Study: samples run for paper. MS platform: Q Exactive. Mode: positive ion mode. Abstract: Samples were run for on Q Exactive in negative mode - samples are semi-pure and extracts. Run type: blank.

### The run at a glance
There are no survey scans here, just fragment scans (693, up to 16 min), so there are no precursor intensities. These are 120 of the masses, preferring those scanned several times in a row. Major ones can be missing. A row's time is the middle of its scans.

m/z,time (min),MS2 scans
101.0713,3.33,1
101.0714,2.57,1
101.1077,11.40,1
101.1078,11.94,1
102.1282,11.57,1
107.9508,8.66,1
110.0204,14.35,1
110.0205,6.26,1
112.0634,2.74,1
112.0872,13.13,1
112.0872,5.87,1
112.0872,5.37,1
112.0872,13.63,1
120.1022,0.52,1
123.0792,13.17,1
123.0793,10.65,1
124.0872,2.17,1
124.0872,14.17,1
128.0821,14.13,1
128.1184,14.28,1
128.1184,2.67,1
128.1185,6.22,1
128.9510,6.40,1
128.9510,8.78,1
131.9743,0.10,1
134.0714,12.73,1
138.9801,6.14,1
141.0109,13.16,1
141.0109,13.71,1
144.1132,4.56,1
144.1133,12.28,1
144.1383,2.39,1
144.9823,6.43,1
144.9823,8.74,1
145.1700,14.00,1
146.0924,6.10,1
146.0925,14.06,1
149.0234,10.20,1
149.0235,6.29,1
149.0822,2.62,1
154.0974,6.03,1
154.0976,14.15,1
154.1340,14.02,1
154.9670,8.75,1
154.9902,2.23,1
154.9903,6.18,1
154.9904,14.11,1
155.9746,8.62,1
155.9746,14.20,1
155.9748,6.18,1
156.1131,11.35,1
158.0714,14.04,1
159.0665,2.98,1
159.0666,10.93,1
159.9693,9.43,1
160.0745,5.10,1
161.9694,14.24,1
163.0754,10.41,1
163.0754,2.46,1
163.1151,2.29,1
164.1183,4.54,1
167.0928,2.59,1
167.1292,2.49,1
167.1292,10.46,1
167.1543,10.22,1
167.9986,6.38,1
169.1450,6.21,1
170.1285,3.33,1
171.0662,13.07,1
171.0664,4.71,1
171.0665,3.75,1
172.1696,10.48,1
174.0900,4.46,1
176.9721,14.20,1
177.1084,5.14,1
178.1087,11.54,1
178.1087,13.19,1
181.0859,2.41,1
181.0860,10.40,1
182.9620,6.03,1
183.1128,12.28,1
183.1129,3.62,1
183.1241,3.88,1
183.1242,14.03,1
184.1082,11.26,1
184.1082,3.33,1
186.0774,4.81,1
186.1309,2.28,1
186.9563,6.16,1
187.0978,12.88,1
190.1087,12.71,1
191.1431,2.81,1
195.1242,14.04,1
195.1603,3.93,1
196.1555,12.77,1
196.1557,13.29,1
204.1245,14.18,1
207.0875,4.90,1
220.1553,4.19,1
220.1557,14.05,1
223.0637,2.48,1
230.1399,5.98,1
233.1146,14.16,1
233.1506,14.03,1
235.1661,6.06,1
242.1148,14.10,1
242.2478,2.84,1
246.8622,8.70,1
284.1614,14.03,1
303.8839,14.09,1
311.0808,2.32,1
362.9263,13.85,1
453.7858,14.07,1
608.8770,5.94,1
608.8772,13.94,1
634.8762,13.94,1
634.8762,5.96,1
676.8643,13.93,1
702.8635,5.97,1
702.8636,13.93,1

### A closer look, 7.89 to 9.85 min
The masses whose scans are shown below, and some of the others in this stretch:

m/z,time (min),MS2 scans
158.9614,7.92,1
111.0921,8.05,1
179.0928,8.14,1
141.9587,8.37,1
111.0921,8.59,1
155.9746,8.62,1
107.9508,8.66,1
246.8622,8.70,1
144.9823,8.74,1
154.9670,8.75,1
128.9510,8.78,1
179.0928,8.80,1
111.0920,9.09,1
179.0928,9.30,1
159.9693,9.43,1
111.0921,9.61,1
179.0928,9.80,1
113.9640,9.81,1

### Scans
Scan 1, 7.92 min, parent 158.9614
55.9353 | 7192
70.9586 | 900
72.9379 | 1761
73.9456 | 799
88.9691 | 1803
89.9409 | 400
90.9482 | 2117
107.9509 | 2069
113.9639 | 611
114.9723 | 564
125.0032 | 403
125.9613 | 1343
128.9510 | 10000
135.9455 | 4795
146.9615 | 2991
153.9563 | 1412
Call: Likely salt cluster ion.

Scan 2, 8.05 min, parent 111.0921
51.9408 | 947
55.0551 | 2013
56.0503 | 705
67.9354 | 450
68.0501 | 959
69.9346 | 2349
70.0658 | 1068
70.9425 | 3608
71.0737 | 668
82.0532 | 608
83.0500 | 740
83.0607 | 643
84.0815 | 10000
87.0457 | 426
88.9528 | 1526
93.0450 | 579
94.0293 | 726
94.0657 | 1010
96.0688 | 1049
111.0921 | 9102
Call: Ion formula C6H11N2+; adduct and structure open.
Peaks: 55.0551: C4H7+ (C2H4N2 lost); 56.0503: C3H6N+ (C3H5N lost); 68.0501: C4H6N+ (C2H5N lost); 70.0658: C4H8N+ (C2H3N lost); 83.0607: C4H7N2+ (C2H4 lost); 84.0815: C5H10N+ (HCN lost); 94.0657: C6H8N+ (NH3 lost); 111.0921: C6H11N2+ precursor

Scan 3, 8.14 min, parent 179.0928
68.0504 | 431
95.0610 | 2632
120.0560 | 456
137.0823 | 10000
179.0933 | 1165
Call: Ion C8H11N4O+, likely [M+H]+ of C8H10N4O; structure open.
Peaks: 68.0504: C4H6N+; 95.0610: C5H7N2+ (C3H4N2O lost); 120.0560: C6H6N3+ (C2H5NO lost); 137.0823: C6H9N4+ (C2H2O lost); 179.0933: C8H11N4O+ precursor

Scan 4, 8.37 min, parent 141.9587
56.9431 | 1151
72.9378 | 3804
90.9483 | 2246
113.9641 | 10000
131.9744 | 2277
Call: Likely inorganic or metal-containing ion.

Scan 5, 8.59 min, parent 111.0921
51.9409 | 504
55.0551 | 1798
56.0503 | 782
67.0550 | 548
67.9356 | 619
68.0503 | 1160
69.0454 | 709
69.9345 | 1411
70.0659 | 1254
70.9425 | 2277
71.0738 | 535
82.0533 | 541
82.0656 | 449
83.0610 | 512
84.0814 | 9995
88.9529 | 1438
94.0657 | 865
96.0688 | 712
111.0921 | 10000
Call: Ion formula C6H11N2+; adduct and structure open.
Peaks: 55.0551: C4H7+ (C2H4N2 lost); 56.0503: C3H6N+ (C3H5N lost); 67.0550: C5H7+ (CH4N2 lost); 68.0503: C4H6N+ (C2H5N lost); 69.0454: C3H5N2+ (C3H6 lost); 70.0659: C4H8N+ (C2H3N lost); 82.0656: C5H8N+ (CH3N lost); 83.0610: C4H7N2+ (C2H4 lost); 84.0814: C5H10N+ (HCN lost); 94.0657: C6H8N+ (NH3 lost); 111.0921: C6H11N2+ precursor

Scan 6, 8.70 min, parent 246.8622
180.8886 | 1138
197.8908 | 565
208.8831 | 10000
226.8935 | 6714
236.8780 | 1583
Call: Likely inorganic or metal-containing ion.

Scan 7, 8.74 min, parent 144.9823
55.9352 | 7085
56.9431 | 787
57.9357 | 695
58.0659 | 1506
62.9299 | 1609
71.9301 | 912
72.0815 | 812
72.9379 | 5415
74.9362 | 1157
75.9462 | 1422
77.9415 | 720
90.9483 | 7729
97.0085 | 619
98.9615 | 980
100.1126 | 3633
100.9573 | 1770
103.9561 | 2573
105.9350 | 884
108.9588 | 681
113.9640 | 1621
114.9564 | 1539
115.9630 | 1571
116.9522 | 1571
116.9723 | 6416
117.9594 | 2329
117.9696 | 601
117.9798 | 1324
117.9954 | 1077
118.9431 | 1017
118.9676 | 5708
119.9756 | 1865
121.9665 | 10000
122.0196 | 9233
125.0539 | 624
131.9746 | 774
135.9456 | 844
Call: Neutral losses: C2H4 to 116.9522.

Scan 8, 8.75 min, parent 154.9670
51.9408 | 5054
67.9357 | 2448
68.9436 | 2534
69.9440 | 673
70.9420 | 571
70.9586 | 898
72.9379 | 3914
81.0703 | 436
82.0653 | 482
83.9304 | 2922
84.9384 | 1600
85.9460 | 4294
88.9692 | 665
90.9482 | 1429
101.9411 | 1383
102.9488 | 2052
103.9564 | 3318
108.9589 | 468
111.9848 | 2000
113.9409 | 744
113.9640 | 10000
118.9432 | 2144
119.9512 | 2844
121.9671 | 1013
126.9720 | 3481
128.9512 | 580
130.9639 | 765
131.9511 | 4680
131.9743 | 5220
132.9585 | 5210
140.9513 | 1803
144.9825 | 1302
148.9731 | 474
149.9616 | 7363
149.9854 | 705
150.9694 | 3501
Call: Likely inorganic or metal-containing ion.

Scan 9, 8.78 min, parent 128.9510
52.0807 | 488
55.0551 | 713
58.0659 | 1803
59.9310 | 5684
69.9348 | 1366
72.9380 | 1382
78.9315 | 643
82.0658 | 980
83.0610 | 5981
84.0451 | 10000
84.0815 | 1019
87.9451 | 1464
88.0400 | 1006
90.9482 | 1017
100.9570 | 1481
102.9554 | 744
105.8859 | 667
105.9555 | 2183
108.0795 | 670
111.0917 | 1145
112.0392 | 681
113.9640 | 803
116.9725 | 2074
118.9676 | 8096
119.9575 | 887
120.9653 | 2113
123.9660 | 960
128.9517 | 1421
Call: Neutral losses: CO to 100.9570.

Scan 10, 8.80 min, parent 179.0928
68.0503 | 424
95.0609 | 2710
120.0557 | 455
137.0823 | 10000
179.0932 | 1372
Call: Ion C8H11N4O+, likely [M+H]+ of C8H10N4O; structure open.
Peaks: 68.0503: C4H6N+; 95.0609: C5H7N2+ (C3H4N2O lost); 120.0557: C6H6N3+ (C2H5NO lost); 137.0823: C6H9N4+ (C2H2O lost); 179.0932: C8H11N4O+ precursor

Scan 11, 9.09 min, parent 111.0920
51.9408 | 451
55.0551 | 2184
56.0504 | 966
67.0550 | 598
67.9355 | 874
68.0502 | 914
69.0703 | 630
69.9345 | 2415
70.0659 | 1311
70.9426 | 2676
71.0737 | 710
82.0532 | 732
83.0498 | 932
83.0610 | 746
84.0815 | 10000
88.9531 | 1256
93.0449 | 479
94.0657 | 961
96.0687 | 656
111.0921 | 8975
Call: Ion formula C6H11N2+; adduct and structure open.
Peaks: 55.0551: C4H7+ (C2H4N2 lost); 56.0504: C3H6N+ (C3H5N lost); 67.0550: C5H7+ (CH4N2 lost); 68.0502: C4H6N+ (C2H5N lost); 69.0703: C5H9+ (CH2N2 lost); 70.0659: C4H8N+ (C2H3N lost); 83.0610: C4H7N2+ (C2H4 lost); 84.0815: C5H10N+ (HCN lost); 94.0657: C6H8N+ (NH3 lost); 111.0921: C6H11N2+ precursor

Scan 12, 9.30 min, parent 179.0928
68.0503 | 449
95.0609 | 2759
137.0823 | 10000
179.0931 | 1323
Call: Ion C8H11N4O+, likely [M+H]+ of C8H10N4O; structure open.
Peaks: 68.0503: C4H6N+; 95.0609: C5H7N2+ (C3H4N2O lost); 137.0823: C6H9N4+ (C2H2O lost); 179.0931: C8H11N4O+ precursor

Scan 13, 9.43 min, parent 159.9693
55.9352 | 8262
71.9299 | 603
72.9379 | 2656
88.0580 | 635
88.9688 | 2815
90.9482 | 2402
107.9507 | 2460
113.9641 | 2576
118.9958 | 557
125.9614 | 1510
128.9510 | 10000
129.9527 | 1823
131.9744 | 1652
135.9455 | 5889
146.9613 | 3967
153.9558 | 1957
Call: Likely inorganic or metal-containing ion.

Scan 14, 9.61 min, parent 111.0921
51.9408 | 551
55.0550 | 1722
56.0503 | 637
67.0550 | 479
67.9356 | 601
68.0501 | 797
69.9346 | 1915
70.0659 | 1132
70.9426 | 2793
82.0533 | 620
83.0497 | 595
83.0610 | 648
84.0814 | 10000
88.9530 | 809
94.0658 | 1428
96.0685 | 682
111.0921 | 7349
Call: Ion formula C6H11N2+; adduct and structure open.
Peaks: 55.0550: C4H7+ (C2H4N2 lost); 56.0503: C3H6N+ (C3H5N lost); 67.0550: C5H7+ (CH4N2 lost); 68.0501: C4H6N+ (C2H5N lost); 70.0659: C4H8N+ (C2H3N lost); 83.0610: C4H7N2+ (C2H4 lost); 84.0814: C5H10N+ (HCN lost); 94.0658: C6H8N+ (NH3 lost); 111.0921: C6H11N2+ precursor

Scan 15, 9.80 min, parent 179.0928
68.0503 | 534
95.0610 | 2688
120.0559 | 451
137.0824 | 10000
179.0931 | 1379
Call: Ion C8H11N4O+, likely [M+H]+ of C8H10N4O; structure open.
Peaks: 68.0503: C4H6N+; 95.0610: C5H7N2+ (C3H4N2O lost); 120.0559: C6H6N3+ (C2H5NO lost); 137.0824: C6H9N4+ (C2H2O lost); 179.0931: C8H11N4O+ precursor

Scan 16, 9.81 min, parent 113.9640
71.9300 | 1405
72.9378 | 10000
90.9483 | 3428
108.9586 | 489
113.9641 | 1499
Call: Likely inorganic or metal-containing ion.

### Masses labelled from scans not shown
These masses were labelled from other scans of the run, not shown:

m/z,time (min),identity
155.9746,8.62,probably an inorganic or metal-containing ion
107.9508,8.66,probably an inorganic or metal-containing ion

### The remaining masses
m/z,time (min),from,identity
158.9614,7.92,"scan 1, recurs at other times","probably a salt cluster ion (perhaps background, or a peak's tail)"
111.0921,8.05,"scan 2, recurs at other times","C6H11N2+ (perhaps background, or a peak's tail)"
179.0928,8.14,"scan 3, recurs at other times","probably C8H10N4O [M+H]+ (perhaps background, or a peak's tail)"
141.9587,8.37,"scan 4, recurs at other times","probably an inorganic or metal-containing ion (perhaps background, or a peak's tail)"
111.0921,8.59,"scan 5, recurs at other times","C6H11N2+ (perhaps background, or a peak's tail)"
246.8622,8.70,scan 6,probably an inorganic or metal-containing ion
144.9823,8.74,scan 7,no label
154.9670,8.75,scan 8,probably an inorganic or metal-containing ion
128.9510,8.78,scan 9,no label
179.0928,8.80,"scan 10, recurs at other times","probably C8H10N4O [M+H]+ (perhaps background, or a peak's tail)"
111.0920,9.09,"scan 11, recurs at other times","C6H11N2+ (perhaps background, or a peak's tail)"
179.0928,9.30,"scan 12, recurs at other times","probably C8H10N4O [M+H]+ (perhaps background, or a peak's tail)"
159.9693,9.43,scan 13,probably an inorganic or metal-containing ion
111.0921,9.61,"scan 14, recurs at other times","C6H11N2+ (perhaps background, or a peak's tail)"
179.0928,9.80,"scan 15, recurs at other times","probably C8H10N4O [M+H]+ (perhaps background, or a peak's tail)"
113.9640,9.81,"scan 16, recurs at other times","probably an inorganic or metal-containing ion (perhaps background, or a peak's tail)"